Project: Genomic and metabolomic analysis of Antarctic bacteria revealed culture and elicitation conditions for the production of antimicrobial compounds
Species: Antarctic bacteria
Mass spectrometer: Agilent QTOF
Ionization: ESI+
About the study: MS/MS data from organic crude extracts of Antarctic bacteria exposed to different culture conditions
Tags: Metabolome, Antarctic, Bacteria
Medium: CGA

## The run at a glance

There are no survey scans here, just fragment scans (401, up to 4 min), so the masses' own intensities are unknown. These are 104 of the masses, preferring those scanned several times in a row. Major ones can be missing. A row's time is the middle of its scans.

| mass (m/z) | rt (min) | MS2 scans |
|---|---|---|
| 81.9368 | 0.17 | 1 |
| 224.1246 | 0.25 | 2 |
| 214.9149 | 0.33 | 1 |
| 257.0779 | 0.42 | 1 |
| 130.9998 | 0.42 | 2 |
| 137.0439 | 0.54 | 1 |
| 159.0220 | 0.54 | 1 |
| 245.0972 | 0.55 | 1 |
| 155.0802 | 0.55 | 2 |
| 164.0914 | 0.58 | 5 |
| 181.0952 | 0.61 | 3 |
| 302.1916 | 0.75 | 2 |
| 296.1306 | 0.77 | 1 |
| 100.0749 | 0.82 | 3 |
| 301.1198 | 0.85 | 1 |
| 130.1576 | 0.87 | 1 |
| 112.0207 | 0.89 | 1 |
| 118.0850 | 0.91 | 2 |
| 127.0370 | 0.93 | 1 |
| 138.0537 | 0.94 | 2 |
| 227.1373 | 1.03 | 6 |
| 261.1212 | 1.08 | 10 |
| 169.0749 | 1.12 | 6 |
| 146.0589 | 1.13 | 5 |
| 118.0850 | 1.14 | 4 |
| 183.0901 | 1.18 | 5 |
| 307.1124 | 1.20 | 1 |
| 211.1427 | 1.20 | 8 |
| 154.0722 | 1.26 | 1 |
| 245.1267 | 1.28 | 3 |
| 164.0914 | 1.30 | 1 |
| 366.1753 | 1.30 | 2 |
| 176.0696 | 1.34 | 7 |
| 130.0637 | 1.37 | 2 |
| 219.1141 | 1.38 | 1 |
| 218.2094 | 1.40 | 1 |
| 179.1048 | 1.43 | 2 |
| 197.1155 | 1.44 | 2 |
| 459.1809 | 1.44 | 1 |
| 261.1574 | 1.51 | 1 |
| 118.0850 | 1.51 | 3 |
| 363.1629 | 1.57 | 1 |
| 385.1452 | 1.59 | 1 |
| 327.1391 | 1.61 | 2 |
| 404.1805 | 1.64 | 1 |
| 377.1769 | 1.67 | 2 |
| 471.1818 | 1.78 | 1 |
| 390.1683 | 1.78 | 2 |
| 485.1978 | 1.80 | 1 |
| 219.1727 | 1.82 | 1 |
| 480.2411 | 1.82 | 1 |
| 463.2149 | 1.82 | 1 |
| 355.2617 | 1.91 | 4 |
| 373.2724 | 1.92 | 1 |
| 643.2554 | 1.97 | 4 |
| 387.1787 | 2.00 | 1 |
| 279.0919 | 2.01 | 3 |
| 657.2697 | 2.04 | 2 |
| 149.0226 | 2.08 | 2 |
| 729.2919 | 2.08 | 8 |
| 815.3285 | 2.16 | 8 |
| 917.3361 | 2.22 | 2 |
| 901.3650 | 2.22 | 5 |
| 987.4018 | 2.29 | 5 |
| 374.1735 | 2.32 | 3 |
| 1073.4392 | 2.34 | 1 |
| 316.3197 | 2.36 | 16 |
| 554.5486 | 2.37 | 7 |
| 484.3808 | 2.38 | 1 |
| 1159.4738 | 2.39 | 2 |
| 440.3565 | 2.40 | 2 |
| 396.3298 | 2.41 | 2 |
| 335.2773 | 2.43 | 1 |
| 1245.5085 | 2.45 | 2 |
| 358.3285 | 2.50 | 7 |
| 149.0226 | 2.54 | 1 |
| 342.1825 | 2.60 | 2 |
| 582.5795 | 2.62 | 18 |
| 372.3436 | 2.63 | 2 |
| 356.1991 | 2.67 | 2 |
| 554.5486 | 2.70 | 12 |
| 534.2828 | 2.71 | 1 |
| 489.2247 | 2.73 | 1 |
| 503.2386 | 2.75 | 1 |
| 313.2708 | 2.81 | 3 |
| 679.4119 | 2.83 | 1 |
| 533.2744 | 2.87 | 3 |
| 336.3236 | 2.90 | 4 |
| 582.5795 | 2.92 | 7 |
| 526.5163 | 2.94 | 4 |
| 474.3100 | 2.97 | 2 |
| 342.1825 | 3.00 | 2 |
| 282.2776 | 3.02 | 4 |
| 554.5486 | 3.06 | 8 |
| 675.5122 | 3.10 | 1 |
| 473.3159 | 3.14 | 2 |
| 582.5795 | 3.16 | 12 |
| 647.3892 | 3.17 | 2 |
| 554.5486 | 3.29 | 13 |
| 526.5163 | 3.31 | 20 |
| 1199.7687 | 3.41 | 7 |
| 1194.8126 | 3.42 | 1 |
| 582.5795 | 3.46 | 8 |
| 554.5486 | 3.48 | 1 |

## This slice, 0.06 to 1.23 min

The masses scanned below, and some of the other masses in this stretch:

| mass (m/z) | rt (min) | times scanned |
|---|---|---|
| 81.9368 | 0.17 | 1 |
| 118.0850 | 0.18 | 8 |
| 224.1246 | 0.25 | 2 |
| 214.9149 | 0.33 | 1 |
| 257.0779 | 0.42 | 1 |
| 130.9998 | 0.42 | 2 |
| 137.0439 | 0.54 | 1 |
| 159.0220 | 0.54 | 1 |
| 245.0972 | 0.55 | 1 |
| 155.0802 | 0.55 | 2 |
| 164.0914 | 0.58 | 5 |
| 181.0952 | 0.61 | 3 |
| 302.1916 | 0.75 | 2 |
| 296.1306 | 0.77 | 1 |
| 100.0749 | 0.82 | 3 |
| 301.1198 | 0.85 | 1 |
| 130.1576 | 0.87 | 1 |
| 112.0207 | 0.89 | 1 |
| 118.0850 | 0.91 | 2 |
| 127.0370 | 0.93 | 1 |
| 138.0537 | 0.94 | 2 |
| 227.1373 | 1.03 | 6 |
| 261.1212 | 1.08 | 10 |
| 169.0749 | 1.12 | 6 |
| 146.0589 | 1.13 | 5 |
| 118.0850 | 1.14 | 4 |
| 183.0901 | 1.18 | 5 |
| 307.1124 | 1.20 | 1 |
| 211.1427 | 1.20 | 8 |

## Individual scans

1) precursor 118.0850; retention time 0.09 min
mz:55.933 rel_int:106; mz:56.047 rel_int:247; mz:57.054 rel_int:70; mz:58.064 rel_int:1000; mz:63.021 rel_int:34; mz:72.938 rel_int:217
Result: The ion is C5H12NO2+. This scan alone may not settle the call. (p = 0.98).
Peaks: 58.064 C3H8N+ (C2H4O2 lost)

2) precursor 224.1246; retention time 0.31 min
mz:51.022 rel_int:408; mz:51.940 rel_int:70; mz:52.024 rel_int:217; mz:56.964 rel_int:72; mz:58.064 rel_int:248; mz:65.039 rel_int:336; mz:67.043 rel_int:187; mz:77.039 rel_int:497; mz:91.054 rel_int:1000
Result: Low-mass fragments fit 58.064 C3H8N+.

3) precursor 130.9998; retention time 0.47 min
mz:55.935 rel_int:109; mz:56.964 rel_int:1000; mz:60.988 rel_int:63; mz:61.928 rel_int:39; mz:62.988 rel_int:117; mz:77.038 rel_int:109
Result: Likely inorganic or metal-containing ion. This scan alone may not settle the call. (p = 0.76)

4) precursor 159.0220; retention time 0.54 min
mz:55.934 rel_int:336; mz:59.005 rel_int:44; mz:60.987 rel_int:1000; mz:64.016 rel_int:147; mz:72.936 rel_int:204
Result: Likely inorganic or metal-containing ion. (p = 0.80)

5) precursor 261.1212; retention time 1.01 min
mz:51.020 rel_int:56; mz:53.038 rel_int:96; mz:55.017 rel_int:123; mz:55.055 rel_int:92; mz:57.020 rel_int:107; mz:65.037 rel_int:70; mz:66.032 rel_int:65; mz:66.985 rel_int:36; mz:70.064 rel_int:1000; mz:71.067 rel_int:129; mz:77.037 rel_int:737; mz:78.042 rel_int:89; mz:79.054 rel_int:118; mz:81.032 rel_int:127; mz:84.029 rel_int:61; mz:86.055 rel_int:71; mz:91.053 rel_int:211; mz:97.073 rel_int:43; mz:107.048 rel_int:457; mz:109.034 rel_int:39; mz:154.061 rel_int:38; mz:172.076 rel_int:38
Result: [M+H]+ of C14H16N2O3; probably cyclo(tyrosyl-prolyl), O=C1NC(Cc2ccc(O)cc2)C(=O)N2CCCC12 or a near isomer. (p = 0.90). Likely class: Carboxylic acids and derivatives.
Peaks: 107.048 C7H7O+; 91.053 C7H7+; 81.032 C5H5O+; 79.054 C6H7+; 77.037 C6H5+; 70.064 C4H8N+; 65.037 C5H5+; 55.055 C4H7+; 55.017 C3H3O+; 53.038 C4H5+

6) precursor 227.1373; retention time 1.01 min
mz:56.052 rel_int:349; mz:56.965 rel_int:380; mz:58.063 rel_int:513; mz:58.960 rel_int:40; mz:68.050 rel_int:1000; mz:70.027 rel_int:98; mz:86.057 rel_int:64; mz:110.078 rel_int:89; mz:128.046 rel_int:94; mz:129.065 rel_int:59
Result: Likely formula C11H18N2O3 ([M+H]+, ion C11H19N2O3+). Some main peaks are unassigned, so the spectrum may be mixed.

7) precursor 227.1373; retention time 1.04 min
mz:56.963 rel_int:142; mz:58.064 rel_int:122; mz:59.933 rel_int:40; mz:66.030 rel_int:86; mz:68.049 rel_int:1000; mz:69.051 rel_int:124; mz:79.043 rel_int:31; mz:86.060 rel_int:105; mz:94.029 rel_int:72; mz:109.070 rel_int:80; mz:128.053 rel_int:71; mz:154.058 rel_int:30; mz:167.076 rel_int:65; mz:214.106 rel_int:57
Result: Likely formula C11H18N2O3 ([M+H]+, ion C11H19N2O3+). This scan alone may not settle the call. (p = 0.91).
Ranked candidates for C11H18N2O3 [M+H]+: CC(C)CC1NC(=O)C2C(O)CCN2C1=O, p=0.09; cyclo(L-Leu-L-4-Hyp), CC(C)CC1NC(=O)C2CC(O)CN2C1=O, p=0.08; CCC(C)C1NC(=O)C2C(O)CCN2C1=O, p=0.06; CCC(C)C1NC(=O)C2CC(O)CN2C1=O, p=0.03; none of these, p=0.74
Peaks: 94.029 C5H4NO+; 86.060 C4H8NO+; 68.049 C4H6N+; 58.064 C3H8N+

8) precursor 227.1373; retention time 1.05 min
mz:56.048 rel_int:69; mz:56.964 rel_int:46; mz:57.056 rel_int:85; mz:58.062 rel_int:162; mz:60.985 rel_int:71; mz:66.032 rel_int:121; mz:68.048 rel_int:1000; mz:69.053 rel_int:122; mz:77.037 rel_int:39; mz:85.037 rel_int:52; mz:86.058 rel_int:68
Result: Likely formula C11H18N2O3 ([M+H]+, ion C11H19N2O3+). (p = 0.78).
Peaks: 68.048 C4H6N+; 66.032 C4H4N+; 56.048 C3H6N+

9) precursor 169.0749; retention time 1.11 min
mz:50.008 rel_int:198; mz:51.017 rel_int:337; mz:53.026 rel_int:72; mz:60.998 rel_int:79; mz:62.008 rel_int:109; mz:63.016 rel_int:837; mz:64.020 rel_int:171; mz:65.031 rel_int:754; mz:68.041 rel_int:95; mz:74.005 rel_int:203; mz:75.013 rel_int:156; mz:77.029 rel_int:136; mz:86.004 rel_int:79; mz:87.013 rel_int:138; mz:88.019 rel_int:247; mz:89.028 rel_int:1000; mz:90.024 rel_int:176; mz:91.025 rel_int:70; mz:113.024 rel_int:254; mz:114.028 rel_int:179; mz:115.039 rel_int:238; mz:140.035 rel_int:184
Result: The ion is C11H9N2+. This scan alone may not settle the call. Some main peaks are unassigned, so the spectrum may be mixed.

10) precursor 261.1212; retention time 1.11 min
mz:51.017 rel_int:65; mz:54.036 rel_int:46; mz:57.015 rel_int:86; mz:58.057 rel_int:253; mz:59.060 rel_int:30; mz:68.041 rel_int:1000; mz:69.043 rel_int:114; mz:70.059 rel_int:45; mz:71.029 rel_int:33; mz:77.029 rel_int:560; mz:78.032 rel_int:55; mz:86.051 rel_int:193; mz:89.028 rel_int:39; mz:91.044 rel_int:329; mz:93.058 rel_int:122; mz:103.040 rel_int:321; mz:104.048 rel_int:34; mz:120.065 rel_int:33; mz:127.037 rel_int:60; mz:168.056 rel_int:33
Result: Ion formula probably C14H17N2O3+. This scan alone may not settle the call. Some main peaks are unassigned, so the spectrum may be mixed.

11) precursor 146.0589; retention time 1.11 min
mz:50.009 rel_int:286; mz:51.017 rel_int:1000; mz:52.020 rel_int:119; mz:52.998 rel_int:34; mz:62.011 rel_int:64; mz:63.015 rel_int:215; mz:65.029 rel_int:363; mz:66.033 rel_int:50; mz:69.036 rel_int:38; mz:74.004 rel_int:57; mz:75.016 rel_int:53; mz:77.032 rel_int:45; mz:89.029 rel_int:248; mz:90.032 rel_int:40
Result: The ion is C9H8NO+. Some main peaks are unassigned, so the spectrum may be mixed.

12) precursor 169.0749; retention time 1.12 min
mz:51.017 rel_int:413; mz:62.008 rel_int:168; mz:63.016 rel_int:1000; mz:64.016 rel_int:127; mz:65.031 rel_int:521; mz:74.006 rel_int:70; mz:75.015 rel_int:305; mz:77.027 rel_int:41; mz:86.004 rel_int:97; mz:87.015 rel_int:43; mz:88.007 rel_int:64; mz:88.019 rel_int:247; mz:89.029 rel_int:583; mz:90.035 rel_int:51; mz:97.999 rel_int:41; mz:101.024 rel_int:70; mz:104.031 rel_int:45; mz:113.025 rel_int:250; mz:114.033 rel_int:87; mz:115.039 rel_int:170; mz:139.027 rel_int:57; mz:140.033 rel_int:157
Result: The ion is C11H9N2+. This scan alone may not settle the call. Some main peaks are unassigned, so the spectrum may be mixed.

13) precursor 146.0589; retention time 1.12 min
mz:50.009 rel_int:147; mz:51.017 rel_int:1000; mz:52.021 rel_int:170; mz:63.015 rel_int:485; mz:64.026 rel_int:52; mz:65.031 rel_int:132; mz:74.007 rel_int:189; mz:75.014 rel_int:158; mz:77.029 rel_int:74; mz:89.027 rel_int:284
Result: The ion is C9H8NO+. Some main peaks are unassigned, so the spectrum may be mixed.

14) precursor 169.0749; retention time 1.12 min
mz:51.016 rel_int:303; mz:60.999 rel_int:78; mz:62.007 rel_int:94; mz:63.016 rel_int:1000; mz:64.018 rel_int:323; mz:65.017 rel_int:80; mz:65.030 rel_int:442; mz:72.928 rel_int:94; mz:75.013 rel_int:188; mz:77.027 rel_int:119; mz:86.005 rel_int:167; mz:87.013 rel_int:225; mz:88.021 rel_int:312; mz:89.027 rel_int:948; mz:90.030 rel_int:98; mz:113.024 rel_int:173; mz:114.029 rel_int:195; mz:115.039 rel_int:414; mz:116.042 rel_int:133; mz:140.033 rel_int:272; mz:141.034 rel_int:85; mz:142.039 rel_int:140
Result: The ion is C11H9N2+. This scan alone may not settle the call. Some main peaks are unassigned, so the spectrum may be mixed.

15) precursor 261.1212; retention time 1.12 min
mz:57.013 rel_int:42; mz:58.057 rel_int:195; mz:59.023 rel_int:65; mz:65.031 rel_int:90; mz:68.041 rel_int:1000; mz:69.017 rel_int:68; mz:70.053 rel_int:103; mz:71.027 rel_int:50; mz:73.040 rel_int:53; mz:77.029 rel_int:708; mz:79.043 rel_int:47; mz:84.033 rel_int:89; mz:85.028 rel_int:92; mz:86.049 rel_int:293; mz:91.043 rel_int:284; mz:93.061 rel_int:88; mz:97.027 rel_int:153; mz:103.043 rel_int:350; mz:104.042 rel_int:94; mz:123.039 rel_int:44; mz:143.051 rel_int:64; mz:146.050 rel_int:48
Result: The ion is C14H17N2O3+. This scan alone may not settle the call. Some main peaks are unassigned, so the spectrum may be mixed.

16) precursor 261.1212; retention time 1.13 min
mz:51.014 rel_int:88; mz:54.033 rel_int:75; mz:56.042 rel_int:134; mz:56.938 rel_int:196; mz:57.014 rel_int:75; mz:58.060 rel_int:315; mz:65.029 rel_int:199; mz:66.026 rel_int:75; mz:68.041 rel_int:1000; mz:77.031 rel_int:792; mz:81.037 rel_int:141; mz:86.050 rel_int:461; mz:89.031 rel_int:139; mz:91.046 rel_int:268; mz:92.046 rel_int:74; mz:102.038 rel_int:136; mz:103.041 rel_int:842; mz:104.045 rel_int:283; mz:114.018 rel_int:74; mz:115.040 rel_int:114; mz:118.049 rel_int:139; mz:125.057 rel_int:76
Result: Ion formula probably C14H17N2O3+. This scan alone may not settle the call. Some main peaks are unassigned, so the spectrum may be mixed.

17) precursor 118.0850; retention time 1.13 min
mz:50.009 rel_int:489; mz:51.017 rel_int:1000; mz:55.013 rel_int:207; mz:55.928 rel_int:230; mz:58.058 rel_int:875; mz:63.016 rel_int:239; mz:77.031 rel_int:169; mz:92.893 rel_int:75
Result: The ion is C5H12NO2+. This scan alone may not settle the call. Some main peaks are unassigned, so the spectrum may be mixed.

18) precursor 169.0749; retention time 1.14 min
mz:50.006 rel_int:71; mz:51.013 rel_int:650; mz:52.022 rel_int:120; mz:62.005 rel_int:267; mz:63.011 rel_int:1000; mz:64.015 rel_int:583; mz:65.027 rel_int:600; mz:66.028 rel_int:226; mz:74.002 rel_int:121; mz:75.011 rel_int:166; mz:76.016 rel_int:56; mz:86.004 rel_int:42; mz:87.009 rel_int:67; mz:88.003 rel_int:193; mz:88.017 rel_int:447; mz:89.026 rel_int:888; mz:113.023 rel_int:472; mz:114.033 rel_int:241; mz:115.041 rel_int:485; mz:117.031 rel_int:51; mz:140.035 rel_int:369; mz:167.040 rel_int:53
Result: Likely formula C11H8N2 ([M+H]+, ion C11H9N2+). This scan alone may not settle the call. (p = 0.93).
Ranked candidates for C11H8N2 [M+H]+: Norharman, c1ccc2c(c1)[nH]c1cnccc12, p=0.48; C1=Cc2c[nH]c3cccc(c23)C=N1, p=0.04; none of these, p=0.48

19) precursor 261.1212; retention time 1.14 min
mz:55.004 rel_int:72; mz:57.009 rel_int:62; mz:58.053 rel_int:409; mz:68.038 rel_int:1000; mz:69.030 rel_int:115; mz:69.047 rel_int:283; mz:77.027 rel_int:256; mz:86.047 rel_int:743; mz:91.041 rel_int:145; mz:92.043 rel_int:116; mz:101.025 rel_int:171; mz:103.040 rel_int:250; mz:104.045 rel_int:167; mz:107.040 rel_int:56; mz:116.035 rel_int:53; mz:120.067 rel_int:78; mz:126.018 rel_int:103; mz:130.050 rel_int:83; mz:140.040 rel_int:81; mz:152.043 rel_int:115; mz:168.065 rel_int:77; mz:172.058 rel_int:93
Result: The ion is C14H17N2O3+. This scan alone may not settle the call. (p = 0.95).
Peaks: 168.065 C8H10NO3+ (C6H7N lost); 130.050 C5H8NO3+; 126.018 C5H4NO3+; 116.035 C4H6NO3+; 103.040 C4H7O3+

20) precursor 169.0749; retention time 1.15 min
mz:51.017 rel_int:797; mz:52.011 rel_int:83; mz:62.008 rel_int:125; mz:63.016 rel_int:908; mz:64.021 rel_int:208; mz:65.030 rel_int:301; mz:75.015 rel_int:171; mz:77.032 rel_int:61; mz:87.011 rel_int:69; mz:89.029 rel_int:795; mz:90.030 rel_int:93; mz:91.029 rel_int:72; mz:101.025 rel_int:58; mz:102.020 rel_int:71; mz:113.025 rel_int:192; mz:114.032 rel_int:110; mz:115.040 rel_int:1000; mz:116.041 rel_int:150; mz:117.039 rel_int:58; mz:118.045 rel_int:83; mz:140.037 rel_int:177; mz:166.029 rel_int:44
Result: The ion is C11H9N2+. This scan alone may not settle the call. Some main peaks are unassigned, so the spectrum may be mixed.

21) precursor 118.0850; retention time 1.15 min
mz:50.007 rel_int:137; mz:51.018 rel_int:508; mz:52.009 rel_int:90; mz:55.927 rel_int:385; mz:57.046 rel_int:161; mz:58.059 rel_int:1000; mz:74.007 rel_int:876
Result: The ion is C5H12NO2+. This scan alone may not settle the call. Some main peaks are unassigned, so the spectrum may be mixed.

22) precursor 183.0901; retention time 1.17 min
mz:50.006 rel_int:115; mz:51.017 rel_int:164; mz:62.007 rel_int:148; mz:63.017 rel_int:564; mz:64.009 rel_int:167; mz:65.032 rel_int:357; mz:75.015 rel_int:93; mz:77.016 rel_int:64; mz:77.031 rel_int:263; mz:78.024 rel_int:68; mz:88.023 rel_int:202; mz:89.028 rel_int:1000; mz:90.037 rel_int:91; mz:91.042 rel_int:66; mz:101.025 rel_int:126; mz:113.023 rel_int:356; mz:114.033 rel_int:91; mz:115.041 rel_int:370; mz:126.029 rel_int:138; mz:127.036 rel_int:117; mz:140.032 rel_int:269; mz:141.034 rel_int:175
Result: Ion formula probably C12H11N2+. This scan alone may not settle the call. Some main peaks are unassigned, so the spectrum may be mixed.

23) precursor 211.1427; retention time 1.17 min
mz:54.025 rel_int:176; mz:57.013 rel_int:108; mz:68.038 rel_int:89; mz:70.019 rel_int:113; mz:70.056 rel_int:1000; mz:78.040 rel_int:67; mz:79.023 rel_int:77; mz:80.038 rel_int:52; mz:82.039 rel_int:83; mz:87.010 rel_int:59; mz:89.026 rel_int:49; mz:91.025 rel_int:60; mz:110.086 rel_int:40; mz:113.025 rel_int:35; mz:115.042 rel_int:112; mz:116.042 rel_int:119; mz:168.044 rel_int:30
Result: Ion formula probably C11H19N2O2+. This scan alone may not settle the call. Some main peaks are unassigned, so the spectrum may be mixed.

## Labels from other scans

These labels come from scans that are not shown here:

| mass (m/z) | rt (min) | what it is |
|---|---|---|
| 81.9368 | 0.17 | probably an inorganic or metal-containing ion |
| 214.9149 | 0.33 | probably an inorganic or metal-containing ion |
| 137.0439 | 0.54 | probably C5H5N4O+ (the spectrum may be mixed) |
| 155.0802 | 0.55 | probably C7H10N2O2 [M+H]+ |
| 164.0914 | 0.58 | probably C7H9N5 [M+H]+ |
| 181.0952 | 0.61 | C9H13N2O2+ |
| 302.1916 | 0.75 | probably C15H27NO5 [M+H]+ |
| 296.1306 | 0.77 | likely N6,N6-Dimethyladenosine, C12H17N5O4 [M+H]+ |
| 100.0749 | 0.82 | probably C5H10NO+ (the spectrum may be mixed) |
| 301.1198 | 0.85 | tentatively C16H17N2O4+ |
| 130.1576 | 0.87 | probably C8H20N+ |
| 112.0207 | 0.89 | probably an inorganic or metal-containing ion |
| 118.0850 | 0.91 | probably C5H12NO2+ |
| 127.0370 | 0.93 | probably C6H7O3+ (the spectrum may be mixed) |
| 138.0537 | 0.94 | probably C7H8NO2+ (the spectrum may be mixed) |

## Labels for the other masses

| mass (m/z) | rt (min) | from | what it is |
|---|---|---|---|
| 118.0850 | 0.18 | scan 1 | probably C5H12NO2+ |
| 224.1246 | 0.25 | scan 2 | unknown |
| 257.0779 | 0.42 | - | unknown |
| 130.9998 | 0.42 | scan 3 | probably an inorganic or metal-containing ion |
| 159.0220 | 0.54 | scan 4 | probably an inorganic or metal-containing ion |
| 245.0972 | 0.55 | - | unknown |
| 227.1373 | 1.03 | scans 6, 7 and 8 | probably C11H18N2O3 [M+H]+ (the spectrum may be mixed) |
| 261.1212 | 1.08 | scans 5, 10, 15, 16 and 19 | likely cyclo(tyrosyl-prolyl) or an isomer, C14H16N2O3 [M+H]+ |
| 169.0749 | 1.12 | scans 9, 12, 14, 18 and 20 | probably C11H8N2 [M+H]+ |
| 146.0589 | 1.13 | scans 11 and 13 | probably C9H8NO+ (the spectrum may be mixed) |
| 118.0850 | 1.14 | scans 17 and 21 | probably C5H12NO2+ (the spectrum may be mixed) |
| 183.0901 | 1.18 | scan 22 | tentatively C12H11N2+ (the spectrum may be mixed) |
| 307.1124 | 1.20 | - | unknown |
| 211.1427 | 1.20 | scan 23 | tentatively C11H19N2O2+ (the spectrum may be mixed) |